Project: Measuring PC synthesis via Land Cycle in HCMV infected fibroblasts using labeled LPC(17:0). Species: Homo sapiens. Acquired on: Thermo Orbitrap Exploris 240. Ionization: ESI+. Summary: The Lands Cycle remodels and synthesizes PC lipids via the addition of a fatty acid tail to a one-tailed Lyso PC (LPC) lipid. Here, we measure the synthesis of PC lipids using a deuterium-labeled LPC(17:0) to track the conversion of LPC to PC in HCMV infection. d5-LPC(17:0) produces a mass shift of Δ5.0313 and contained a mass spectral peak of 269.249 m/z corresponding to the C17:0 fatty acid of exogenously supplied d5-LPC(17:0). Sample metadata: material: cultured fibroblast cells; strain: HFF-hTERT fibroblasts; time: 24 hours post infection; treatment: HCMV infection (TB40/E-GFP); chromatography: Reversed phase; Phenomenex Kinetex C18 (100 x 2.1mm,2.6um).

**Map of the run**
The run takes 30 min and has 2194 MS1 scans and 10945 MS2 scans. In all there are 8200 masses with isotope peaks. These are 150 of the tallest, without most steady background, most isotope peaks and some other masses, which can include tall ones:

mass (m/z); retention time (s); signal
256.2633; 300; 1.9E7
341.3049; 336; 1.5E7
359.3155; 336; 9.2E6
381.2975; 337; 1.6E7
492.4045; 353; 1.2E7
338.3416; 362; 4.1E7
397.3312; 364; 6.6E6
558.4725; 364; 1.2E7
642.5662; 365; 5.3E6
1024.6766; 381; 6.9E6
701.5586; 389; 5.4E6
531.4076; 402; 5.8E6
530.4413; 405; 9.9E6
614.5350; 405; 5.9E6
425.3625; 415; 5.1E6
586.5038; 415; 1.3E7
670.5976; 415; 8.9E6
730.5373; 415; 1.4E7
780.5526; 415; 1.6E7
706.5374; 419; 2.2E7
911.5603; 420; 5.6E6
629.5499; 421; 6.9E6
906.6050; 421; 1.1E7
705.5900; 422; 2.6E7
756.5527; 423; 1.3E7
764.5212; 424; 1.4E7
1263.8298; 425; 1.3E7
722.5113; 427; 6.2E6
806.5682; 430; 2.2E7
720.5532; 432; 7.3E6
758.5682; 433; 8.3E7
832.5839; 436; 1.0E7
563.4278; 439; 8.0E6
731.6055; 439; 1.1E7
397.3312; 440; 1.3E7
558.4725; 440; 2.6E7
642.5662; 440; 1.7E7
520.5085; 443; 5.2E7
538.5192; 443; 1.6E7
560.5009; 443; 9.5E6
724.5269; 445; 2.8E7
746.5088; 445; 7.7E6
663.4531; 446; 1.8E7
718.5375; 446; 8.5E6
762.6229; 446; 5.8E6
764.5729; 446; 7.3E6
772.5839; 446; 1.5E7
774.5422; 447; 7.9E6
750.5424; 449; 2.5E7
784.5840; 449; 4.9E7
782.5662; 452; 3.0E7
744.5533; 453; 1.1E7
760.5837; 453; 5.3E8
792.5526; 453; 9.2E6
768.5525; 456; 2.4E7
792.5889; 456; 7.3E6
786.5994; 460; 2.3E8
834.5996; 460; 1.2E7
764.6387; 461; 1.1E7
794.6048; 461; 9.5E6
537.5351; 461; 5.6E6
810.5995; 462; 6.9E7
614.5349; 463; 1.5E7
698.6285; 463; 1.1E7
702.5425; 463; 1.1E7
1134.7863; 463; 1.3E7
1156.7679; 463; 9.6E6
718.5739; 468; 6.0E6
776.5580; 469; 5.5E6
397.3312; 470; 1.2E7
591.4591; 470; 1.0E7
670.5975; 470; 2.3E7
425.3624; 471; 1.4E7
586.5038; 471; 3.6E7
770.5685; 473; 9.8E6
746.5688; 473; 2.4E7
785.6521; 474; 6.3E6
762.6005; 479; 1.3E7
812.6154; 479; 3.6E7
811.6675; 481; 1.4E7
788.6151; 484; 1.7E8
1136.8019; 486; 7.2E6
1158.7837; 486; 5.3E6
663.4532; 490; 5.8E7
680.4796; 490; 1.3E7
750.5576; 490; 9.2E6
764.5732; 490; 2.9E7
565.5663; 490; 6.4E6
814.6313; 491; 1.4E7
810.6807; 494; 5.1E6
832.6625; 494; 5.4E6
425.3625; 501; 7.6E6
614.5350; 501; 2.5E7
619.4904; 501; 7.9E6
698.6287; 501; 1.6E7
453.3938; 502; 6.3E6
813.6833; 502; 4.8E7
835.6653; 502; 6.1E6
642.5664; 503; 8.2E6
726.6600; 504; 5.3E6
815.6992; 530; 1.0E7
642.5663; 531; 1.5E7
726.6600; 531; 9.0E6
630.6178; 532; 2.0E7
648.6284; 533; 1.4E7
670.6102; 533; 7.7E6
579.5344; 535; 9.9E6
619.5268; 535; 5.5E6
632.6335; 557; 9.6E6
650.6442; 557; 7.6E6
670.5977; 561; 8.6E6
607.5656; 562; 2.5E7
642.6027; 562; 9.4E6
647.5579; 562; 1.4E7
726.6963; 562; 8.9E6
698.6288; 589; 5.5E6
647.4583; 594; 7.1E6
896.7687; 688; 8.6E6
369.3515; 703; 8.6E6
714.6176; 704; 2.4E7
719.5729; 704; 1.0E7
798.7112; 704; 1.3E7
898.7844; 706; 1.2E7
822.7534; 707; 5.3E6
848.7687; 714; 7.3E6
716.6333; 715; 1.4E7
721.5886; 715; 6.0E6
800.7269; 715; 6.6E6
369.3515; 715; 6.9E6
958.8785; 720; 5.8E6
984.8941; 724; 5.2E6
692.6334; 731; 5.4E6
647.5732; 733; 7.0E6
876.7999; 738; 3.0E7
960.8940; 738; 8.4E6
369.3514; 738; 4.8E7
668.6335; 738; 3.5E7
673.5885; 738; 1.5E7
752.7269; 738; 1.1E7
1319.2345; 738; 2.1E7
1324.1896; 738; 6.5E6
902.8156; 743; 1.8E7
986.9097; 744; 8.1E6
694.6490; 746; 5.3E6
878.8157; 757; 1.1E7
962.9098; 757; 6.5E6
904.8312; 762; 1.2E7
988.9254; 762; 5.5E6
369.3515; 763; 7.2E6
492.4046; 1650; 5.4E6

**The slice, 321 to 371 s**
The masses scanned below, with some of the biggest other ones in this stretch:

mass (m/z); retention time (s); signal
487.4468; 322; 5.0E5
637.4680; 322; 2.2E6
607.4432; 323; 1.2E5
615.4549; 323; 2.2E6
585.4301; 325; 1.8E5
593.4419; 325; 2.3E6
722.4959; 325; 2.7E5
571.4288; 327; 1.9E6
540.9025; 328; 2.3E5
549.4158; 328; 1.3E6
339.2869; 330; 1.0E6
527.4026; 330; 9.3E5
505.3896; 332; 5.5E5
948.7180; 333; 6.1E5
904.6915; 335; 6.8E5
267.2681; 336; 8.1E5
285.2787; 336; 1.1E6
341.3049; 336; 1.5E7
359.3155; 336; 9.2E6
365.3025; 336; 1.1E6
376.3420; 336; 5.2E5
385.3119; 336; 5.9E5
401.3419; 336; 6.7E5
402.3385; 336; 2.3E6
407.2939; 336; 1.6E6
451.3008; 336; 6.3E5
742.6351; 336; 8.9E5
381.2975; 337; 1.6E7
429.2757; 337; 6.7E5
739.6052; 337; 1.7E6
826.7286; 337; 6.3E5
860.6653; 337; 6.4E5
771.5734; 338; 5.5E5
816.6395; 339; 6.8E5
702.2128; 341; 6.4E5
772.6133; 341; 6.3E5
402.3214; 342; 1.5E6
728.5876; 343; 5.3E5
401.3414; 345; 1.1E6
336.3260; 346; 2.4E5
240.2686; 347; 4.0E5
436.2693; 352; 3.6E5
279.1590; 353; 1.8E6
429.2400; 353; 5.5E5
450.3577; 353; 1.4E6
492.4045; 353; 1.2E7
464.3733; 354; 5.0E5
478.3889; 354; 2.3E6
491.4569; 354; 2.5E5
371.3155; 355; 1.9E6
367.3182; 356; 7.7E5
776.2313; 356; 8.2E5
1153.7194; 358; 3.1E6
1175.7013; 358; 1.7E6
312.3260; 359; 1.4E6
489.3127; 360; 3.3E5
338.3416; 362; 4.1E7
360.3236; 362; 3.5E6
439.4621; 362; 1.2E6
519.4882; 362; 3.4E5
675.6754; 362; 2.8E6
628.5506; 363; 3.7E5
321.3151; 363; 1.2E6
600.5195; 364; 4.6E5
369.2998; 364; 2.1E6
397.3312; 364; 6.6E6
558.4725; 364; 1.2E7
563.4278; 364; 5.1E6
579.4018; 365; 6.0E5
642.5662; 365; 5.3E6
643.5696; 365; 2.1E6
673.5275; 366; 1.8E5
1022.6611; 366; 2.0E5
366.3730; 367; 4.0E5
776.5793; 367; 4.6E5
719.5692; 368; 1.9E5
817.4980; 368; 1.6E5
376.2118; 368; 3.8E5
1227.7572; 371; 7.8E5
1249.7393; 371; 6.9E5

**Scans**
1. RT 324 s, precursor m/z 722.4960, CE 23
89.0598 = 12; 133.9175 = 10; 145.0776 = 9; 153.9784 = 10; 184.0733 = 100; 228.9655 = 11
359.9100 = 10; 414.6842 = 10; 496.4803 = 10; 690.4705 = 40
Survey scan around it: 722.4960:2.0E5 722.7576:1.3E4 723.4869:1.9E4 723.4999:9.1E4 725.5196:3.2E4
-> Composition C37H73NO10P+; not identified further. Confidence 0.98.
Peak assignments:
690.4705 = C36H69NO9P+ (loss of CH4O)
184.0733 = C5H15NO4P+

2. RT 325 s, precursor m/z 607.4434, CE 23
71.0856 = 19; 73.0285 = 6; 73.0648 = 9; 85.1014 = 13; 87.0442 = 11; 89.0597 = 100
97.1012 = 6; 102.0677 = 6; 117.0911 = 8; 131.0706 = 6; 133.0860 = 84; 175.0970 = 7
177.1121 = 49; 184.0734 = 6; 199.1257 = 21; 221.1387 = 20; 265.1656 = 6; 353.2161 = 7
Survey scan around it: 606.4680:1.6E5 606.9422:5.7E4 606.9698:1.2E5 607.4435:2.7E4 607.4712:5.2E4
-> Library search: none. No confident formula. The spectrum may be mixed.

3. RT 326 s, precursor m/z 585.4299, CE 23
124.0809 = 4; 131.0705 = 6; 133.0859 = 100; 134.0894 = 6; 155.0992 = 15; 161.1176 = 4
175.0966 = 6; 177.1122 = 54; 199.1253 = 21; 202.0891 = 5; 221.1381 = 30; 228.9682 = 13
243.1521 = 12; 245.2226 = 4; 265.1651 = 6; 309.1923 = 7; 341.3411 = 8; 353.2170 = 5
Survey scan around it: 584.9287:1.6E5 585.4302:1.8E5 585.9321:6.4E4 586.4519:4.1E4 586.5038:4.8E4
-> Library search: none. No confident formula. The spectrum may be mixed.

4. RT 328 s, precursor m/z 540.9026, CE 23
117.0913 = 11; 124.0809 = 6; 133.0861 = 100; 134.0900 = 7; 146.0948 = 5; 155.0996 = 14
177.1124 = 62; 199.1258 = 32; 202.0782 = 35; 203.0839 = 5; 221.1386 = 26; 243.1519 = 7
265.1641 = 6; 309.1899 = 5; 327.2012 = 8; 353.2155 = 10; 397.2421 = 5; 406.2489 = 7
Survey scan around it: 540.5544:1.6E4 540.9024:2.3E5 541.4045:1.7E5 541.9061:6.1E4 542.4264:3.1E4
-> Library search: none. No confident formula.

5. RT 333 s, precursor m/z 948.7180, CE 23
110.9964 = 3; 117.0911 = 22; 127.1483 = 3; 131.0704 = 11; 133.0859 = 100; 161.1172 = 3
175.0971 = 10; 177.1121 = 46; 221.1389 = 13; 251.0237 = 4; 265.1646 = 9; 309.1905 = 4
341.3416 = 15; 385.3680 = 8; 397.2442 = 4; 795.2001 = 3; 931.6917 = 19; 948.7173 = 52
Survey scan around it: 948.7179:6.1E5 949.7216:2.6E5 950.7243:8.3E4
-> Tentatively CCCCCCCCCCCCCCCCCCOCCOCCOCCOCCOCCOCCOCCOCCOCCOCCOCCOCCOCCOCCOCCO or a related isomer (C48H98O16, [M+NH4]+). Confidence 0.50.
Structure candidates for C48H98O16 [M+NH4]+, most likely first:
CCCCCCCCCCCCCCCCCCOCCOCCOCCOCCOCCOCCOCCOCCOCCOCCOCCOCCOCCOCCOCCO, p=35%
other, p=65%
Peak assignments:
948.7173 = C48H102NO16+ (precursor)
931.6917 = C48H99O16+ (loss of NH3)
385.3680 = C24H49O3+
341.3416 = C22H45O2+
309.1905 = C14H29O7+
265.1646 = C12H25O6+
221.1389 = C10H21O5+
177.1121 = C8H17O4+
175.0971 = C8H15O4+
133.0859 = C6H13O3+
131.0704 = C6H11O3+
117.0911 = C6H13O2+

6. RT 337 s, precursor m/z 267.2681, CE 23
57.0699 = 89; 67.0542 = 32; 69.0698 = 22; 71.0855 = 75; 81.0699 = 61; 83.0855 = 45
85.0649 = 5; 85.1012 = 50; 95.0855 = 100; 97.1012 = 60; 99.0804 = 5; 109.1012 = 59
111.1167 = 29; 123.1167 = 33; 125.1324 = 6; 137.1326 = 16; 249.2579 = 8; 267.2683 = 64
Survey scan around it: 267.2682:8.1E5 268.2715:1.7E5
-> Composition C18H35O+; not identified further. Confidence 1.00.
Peak assignments:
267.2683 = C18H35O+ (precursor)
249.2579 = C18H33+ (loss of H2O)
137.1326 = C10H17+
125.1324 = C9H17+
123.1167 = C9H15+
111.1167 = C8H15+
109.1012 = C8H13+
99.0804 = C6H11O+
97.1012 = C7H13+
95.0855 = C7H11+
85.1012 = C6H13+
85.0649 = C5H9O+
83.0855 = C6H11+
81.0699 = C6H9+
71.0855 = C5H11+
69.0698 = C5H9+
67.0542 = C5H7+
57.0699 = C4H9+

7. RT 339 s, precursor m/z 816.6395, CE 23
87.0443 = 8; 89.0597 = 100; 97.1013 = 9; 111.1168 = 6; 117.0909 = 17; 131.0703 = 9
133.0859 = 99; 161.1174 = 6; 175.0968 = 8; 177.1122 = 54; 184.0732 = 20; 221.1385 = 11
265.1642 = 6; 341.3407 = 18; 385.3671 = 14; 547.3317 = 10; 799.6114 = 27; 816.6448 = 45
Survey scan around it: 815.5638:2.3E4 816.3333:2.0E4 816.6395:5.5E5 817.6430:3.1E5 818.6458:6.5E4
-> Likely formula C42H86O13 ([M+NH4]+, ion C42H90NO13+). Confidence 0.93.
Peak assignments:
816.6448 = C42H90NO13+ (precursor)
799.6114 = C42H87O13+ (loss of NH3)
547.3317 = C24H51O13+
385.3671 = C24H49O3+
341.3407 = C22H45O2+
265.1642 = C12H25O6+
221.1385 = C10H21O5+
177.1122 = C8H17O4+
175.0968 = C8H15O4+
161.1174 = C8H17O3+
133.0859 = C6H13O3+
131.0703 = C6H11O3+
117.0909 = C6H13O2+
111.1168 = C8H15+
97.1013 = C7H13+
89.0597 = C4H9O2+
87.0443 = C4H7O2+

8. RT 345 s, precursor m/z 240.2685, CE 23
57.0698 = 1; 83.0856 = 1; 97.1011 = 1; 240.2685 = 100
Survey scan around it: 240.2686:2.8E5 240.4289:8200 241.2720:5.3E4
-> Composition C16H34N+; not identified further. Confidence 0.99.
Peak assignments:
240.2685 = C16H34N+ (precursor)
97.1011 = C7H13+
83.0856 = C6H11+
57.0698 = C4H9+

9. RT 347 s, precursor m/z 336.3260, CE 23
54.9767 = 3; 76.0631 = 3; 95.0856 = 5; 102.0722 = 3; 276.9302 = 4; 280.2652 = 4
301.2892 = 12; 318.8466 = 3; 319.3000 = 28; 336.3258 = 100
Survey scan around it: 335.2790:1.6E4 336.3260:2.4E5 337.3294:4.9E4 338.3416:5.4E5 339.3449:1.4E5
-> Composition C22H42NO+; not identified further. Confidence 0.99.
Peak assignments:
336.3258 = C22H42NO+ (precursor)
319.3000 = C22H39O+ (loss of NH3)
301.2892 = C22H37+ (loss of H2O + NH3)
95.0856 = C7H11+

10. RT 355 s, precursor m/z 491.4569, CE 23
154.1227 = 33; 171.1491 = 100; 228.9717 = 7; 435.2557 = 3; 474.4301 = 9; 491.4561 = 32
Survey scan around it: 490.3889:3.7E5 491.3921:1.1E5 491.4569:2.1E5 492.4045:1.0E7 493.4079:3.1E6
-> Composition C31H59N2O2+; not identified further. Confidence 0.98.
Peak assignments:
491.4561 = C31H59N2O2+ (precursor)
474.4301 = C31H56NO2+ (loss of NH3)
171.1491 = C9H19N2O+
154.1227 = C9H16NO+

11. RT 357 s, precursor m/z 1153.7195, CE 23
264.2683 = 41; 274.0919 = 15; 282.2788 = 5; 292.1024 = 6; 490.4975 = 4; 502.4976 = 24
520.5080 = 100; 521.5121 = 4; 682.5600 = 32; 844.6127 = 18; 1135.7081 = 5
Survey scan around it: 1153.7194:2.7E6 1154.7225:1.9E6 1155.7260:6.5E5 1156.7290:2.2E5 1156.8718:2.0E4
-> Composition C57H105N2O21+; not identified further. Confidence 0.99. Likely class: Sphingolipids.
Peak assignments:
1135.7081 = C57H103N2O20+ (loss of H2O)
844.6127 = C46H86NO12+
682.5600 = C40H76NO7+
502.4976 = C34H64NO+
490.4975 = C33H64NO+
292.1024 = C11H18NO8+
282.2788 = C18H36NO+
274.0919 = C11H16NO7+
264.2683 = C18H34N+

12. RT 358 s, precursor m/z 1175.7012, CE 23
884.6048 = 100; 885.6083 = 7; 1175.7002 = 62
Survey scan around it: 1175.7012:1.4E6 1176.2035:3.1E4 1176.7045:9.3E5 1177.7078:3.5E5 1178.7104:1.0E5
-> Tentatively CCCCCCCCCCC=CC(O)C(COC1OC(CO)C(OC2OC(CO)C(O)C(OC3(C(=O)O)CC(O)C(NC(C)=O)C(C(O)C(O)CO)O3)C2O)C(O)C1O)NC(=O)CCCCCCCCCCCCCCCCCC or a related isomer (C57H104N2O21, [M+Na]+). Confidence 0.52.
Peak assignments:
1175.7002 = C57H104N2NaO21+ (precursor)
884.6048 = C46H87NNaO13+

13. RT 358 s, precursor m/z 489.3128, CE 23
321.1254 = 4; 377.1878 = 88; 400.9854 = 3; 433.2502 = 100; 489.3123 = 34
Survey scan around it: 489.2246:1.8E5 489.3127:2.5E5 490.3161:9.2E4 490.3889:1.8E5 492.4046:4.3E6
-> Best ion formula, uncertain: C29H46O4P+. This scan alone may not settle the call. Confidence 0.72.
Peak assignments:
489.3123 = C29H46O4P+ (precursor)
433.2502 = C25H38O4P+ (loss of C4H8)
377.1878 = C21H30O4P+

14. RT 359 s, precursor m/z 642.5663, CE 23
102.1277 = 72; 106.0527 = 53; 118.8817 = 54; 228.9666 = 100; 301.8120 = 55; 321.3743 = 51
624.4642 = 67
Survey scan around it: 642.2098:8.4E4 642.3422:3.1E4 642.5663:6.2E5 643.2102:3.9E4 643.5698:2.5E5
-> Best ion formula, uncertain: C38H76NO6+. This scan alone may not settle the call.

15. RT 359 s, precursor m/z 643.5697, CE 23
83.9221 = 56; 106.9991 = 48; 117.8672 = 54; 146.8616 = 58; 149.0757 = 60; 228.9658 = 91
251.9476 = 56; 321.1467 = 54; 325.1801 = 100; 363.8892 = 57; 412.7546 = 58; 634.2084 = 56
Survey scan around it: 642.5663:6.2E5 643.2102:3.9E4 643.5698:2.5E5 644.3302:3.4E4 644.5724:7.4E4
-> Composition C38H76NO6+; not identified further. The selected precursor is its M+1 isotope peak.

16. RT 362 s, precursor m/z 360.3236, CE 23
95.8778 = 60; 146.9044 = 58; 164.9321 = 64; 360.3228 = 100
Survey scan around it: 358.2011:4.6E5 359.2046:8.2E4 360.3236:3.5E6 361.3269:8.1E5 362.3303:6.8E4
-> Composition C22H43NNaO+; not identified further. This ion alone may not settle the call. Much of the strong signal is not assigned to this ion.

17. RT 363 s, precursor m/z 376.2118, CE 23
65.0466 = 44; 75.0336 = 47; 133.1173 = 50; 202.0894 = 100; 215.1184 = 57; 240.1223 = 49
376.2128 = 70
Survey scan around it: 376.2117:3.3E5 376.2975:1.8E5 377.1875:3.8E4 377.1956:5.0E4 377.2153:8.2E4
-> Best ion formula, uncertain: C21H30NO5+. This ion alone may not settle the call.

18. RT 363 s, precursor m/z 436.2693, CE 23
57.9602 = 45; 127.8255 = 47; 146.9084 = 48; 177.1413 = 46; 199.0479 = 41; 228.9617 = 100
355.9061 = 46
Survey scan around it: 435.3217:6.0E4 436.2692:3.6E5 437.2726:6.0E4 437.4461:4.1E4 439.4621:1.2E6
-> Best ion formula, uncertain: C24H38NO6+. This ion alone may not settle the call. Much of the strong signal is not assigned to this ion.

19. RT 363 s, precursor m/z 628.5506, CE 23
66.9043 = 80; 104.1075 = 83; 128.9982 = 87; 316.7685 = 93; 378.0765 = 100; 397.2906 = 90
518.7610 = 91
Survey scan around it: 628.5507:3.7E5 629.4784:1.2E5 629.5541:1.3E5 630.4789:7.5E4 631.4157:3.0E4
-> Best ion formula, uncertain: C37H74NO6+. This scan alone may not settle the call. Much of the strong signal is not assigned to this ion.

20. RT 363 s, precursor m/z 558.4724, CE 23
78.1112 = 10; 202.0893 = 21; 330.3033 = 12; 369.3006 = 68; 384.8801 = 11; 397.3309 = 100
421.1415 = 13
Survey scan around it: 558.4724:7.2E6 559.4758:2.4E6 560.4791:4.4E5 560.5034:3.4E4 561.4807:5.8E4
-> Best ion formula, uncertain: C32H64NO6+.
Peak assignments:
397.3309 = C24H45O4+
369.3006 = C22H41O4+

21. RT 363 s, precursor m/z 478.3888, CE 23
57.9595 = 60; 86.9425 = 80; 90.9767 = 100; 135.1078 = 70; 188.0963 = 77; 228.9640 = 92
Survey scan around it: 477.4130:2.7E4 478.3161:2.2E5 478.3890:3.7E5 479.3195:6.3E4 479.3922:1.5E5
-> Best ion formula, uncertain: C29H52NO4+. This scan alone may not settle the call. Much of the strong signal is not assigned to this ion.

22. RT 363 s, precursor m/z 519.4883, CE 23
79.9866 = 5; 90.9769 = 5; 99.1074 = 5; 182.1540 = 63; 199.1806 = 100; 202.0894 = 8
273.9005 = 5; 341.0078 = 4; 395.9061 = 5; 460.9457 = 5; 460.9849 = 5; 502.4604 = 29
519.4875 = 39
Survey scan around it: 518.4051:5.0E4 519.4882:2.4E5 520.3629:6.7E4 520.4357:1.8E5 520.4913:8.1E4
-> Best ion formula, uncertain: C33H63N2O2+. Confidence 0.54.
Peak assignments:
519.4875 = C33H63N2O2+ (precursor)
502.4604 = C33H60NO2+ (loss of NH3)
199.1806 = C11H23N2O+
182.1540 = C11H20NO+

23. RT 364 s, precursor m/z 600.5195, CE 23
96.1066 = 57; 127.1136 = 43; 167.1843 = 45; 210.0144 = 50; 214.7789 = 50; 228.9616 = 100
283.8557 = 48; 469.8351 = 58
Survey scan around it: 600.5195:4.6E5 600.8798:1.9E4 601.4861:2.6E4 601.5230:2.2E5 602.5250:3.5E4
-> Composition C35H70NO6+; not identified further. This scan alone may not settle the call. Much of the strong signal is not assigned to this ion.

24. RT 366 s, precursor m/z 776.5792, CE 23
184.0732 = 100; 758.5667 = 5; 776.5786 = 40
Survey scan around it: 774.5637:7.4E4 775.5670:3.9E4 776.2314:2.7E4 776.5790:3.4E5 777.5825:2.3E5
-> Tentatively the lipid PC 34:1;O (C42H82NO9P, [M+H]+). Confidence 0.51.
Peak assignments:
776.5786 = C42H83NO9P+ (precursor)
184.0732 = C5H15NO4P+

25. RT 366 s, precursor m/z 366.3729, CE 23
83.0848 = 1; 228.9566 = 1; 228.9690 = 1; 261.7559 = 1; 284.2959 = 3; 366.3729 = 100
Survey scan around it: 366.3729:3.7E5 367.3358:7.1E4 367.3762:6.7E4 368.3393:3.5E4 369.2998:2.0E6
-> Best ion formula, uncertain: C24H48NO+.

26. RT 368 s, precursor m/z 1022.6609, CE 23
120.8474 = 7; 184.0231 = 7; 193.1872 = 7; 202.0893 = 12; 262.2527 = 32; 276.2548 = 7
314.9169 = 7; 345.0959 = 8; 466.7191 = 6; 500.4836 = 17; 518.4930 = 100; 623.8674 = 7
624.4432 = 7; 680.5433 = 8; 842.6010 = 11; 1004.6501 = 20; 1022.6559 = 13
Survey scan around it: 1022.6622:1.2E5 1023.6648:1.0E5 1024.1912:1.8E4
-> Tentatively CCCCCCCCCC=CCCC=CC(O)C(COC1OC(CO)C(OC2OC(CO)C(OC3OC(CO)C(O)C(O)C3O)C(O)C2O)C(O)C1O)NC(=O)CCCCCCCCCCCCCCC or a related isomer (C52H95NO18, [M+H]+). Confidence 0.52.
Structure candidates for C52H95NO18 [M+H]+, most likely first:
CCCCCCCCCC=CCCC=CC(O)C(COC1OC(CO)C(OC2OC(CO)C(OC3OC(CO)C(O)C(O)C3O)C(O)C2O)C(O)C1O)NC(=O)CCCCCCCCCCCCCCC, p=31%
CCCCCCCCCCCCCCCCCCCCCCCC=CCCC=CC(O)C(COC1OC(CO)C(OC2OC(CO)C(OC3OC(CO)C(O)C(O)C3O)C(O)C2O)C(O)C1O)NC(C)=O, p=5%
CCCCCCCCCCCCCCCCCCCCCCC=CCCC=CC(O)C(COC1OC(CO)C(OC2OC(CO)C(OC3OC(CO)C(O)C(O)C3O)C(O)C2O)C(O)C1O)NC(=O)CC, p=4%
other, p=60%
Peak assignments:
1022.6559 = C52H96NO18+ (precursor)
1004.6501 = C52H94NO17+ (loss of H2O)
518.4930 = C34H64NO2+
500.4836 = C34H62NO+
345.0959 = C18H17O7+
262.2527 = C18H32N+
184.0231 = C7H6NO5+

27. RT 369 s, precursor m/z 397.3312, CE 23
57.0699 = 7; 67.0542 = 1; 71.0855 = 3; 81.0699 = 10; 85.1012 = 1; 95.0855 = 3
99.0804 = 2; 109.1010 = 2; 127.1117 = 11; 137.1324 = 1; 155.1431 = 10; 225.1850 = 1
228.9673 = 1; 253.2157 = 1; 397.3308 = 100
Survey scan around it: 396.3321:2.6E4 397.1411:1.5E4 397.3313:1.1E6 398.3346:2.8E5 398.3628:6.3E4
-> Appears at about the same time as scan 20, whose fragments include this mass, so it may be a piece broken off in the ion source. Without that clue: Composition C24H45O4+; not identified further. Confidence 0.99.
Structure candidates for C24H46O5 [M+H-H2O]+, most likely first:
[2-(hydroxymethyl)-2-(octanoyloxymethyl)butyl] decanoate, CCCCCCCCCC(=O)OCC(CC)(CO)COC(=O)CCCCCCC, p=18%
other, p=82%
Peak assignments:
397.3308 = C24H45O4+ (precursor)
253.2157 = C16H29O2+
225.1850 = C14H25O2+
155.1431 = C10H19O+
137.1324 = C10H17+
127.1117 = C8H15O+
109.1010 = C8H13+
99.0804 = C6H11O+
95.0855 = C7H11+
85.1012 = C6H13+
81.0699 = C6H9+
71.0855 = C5H11+
67.0542 = C5H7+
57.0699 = C4H9+

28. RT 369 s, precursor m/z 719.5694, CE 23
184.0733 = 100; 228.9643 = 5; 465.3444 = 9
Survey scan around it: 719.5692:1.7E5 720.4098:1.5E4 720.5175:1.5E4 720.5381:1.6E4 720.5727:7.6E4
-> Likely formula C39H79N2O7P ([M+H]+, ion C39H80N2O7P+). Confidence 0.87.
Peak assignments:
465.3444 = C23H50N2O5P+
184.0733 = C5H15NO4P+

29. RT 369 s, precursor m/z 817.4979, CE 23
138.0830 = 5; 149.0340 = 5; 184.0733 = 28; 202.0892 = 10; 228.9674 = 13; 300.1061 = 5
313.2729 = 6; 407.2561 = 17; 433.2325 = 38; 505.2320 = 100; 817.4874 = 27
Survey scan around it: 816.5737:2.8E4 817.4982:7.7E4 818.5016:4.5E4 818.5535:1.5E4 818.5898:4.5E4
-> Best ion formula, uncertain: C44H75NaO10P+.
Peak assignments:
505.2320 = C25H39NaO7P+
433.2325 = C19H39NaO7P+
313.2729 = C19H37O3+
149.0340 = C3H11NaO3P+

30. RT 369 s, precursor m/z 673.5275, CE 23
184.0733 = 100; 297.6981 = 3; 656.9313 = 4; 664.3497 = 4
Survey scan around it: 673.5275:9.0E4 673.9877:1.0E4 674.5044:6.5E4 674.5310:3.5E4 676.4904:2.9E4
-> Likely formula C37H73N2O6P ([M+H]+, ion C37H74N2O6P+). Confidence 0.81.
Peak assignments:
184.0733 = C5H15NO4P+

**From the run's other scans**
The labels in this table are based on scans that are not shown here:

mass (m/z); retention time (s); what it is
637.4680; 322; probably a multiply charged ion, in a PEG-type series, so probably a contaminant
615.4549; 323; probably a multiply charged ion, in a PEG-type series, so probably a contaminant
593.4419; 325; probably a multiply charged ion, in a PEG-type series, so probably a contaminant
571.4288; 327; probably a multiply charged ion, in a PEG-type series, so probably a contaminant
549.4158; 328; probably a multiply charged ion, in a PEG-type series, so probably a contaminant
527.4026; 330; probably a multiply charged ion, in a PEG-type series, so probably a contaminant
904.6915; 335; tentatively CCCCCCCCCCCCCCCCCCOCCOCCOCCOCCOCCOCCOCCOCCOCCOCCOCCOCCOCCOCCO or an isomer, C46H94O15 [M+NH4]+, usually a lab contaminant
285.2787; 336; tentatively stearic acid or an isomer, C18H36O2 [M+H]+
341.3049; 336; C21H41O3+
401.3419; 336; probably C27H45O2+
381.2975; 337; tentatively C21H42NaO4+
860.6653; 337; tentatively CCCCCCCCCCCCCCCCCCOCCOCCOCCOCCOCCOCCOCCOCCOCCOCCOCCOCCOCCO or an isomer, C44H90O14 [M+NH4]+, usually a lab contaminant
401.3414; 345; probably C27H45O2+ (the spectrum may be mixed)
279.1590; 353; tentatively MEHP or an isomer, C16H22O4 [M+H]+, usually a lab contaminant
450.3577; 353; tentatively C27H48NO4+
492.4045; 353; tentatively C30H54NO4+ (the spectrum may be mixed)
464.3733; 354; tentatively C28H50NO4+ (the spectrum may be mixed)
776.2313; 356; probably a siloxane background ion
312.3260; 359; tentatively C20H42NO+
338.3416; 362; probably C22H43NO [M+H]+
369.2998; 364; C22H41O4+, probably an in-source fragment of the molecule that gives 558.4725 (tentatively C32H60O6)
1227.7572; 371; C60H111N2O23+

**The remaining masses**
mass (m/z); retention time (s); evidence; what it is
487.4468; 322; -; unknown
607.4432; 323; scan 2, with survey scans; probably an isotope peak of 606.9417
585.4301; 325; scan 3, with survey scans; probably an isotope peak of 584.9287
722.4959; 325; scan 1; C37H73NO10P+
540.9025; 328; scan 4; unknown
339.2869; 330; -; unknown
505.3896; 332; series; probably an ethoxylated polymer, in a series 44.026 Da apart in neutral mass
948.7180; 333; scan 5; tentatively CCCCCCCCCCCCCCCCCCOCCOCCOCCOCCOCCOCCOCCOCCOCCOCCOCCOCCOCCOCCOCCO or an isomer, C48H98O16 [M+NH4]+, usually a lab contaminant
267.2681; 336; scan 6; C18H35O+
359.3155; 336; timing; probably [M+H]+ of the molecule that gives 381.2975 (tentatively C21H42O4)
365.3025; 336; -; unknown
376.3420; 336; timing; probably [M+NH4]+ of the molecule that gives 381.2975 (tentatively C21H42O4)
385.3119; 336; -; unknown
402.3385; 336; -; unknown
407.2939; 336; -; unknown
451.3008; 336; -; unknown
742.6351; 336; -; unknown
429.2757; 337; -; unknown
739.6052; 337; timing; probably [2M+Na]+ of the molecule that gives 381.2975 (tentatively C21H42O4)
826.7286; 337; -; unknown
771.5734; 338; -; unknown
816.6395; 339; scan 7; probably C42H86O13 [M+NH4]+, in a PEG-type series, so probably a contaminant
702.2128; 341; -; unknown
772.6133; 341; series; probably an ethoxylated polymer, in a series 44.026 Da apart in neutral mass
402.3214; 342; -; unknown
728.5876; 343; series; probably an ethoxylated polymer, in a series 44.026 Da apart in neutral mass
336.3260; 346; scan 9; C22H42NO+
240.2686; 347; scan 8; C16H34N+
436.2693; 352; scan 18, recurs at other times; tentatively C24H38NO6+ (the spectrum may be mixed) (perhaps background, or a peak's tail)
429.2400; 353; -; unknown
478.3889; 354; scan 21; tentatively C29H52NO4+ (the spectrum may be mixed)
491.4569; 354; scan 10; C31H59N2O2+
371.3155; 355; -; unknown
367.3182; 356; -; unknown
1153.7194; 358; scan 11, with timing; probably [M+H]+ of the molecule that gives 1175.7013 (C57H104N2O21)
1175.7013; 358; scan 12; tentatively CCCCCCCCCCC=CC(O)C(COC1OC(CO)C(OC2OC(CO)C(O)C(OC3(C(=O)O)CC(O)C(NC(C)=O)C(C(O)C(O)CO)O3)C2O)C(O)C1O)NC(=O)CCCCCCCCCCCCCCCCCC or an isomer, C57H104N2O21 [M+Na]+
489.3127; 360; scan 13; tentatively C29H46O4P+
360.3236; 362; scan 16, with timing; probably [M+Na]+ of the molecule that gives 338.3416 (C22H43NO)
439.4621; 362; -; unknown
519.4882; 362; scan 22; tentatively C33H63N2O2+
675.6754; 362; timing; probably [2M+H]+ of the molecule that gives 338.3416 (C22H43NO)
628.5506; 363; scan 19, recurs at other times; tentatively C37H74NO6+ (the spectrum may be mixed) (perhaps background, or a peak's tail)
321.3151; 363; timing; probably [M+H-NH3]+ of the molecule that gives 338.3416 (C22H43NO)
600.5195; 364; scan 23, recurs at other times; probably C35H70NO6+ (the spectrum may be mixed) (perhaps background, or a peak's tail)
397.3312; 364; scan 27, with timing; C24H45O4+, probably an in-source fragment of the molecule that gives 558.4725 (tentatively C32H60O6)
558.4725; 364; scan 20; tentatively C32H64NO6+, which with 563.4278, 579.4018, 369.2998 and 397.3312 fits [M+NH4]+ of C32H60O6
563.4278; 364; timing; probably [M+Na]+ of the molecule that gives 558.4725 (tentatively C32H60O6)
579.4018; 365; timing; probably [M+K]+ of the molecule that gives 558.4725 (tentatively C32H60O6)
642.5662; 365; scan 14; tentatively C38H76NO6+
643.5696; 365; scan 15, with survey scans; probably an isotope peak of 642.5662
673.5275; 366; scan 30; probably C37H73N2O6P [M+H]+
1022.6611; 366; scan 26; tentatively CCCCCCCCCC=CCCC=CC(O)C(COC1OC(CO)C(OC2OC(CO)C(OC3OC(CO)C(O)C(O)C3O)C(O)C2O)C(O)C1O)NC(=O)CCCCCCCCCCCCCCC or an isomer, C52H95NO18 [M+H]+
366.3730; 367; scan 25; tentatively C24H48NO+
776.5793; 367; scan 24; tentatively PC 34:1;O, C42H82NO9P [M+H]+
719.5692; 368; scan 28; probably C39H79N2O7P [M+H]+
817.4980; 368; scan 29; tentatively C44H75NaO10P+
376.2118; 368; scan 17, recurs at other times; tentatively C21H30NO5+ (perhaps background, or a peak's tail)
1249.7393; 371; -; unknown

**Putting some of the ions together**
- At 337 s, 4 masses probably come from one molecule, C21H42O4: 381.2975 [M+Na]+, 359.3155 [M+H]+, 376.3420 [M+NH4]+ and 739.6052 [2M+Na]+.
- At 358 s, 2 masses probably come from one molecule, tentatively CCCCCCCCCCC=CC(O)C(COC1OC(CO)C(OC2OC(CO)C(O)C(OC3(C(=O)O)CC(O)C(NC(C)=O)C(C(O)C(O)CO)O3)C2O)C(O)C1O)NC(=O)CCCCCCCCCCCCCCCCCC or an isomer (C57H104N2O21): 1175.7013 [M+Na]+ and 1153.7194 [M+H]+.
- At 362 s, 4 masses probably come from one molecule, C22H43NO: 338.3416 [M+H]+, 360.3236 [M+Na]+, 675.6754 [2M+H]+ and 321.3151 [M+H-NH3]+.
- At 364 s, 5 masses probably come from one molecule, C32H60O6: 558.4725 [M+NH4]+, 563.4278 [M+Na]+, 579.4018 [M+K]+, 369.2998 fragment and 397.3312 fragment.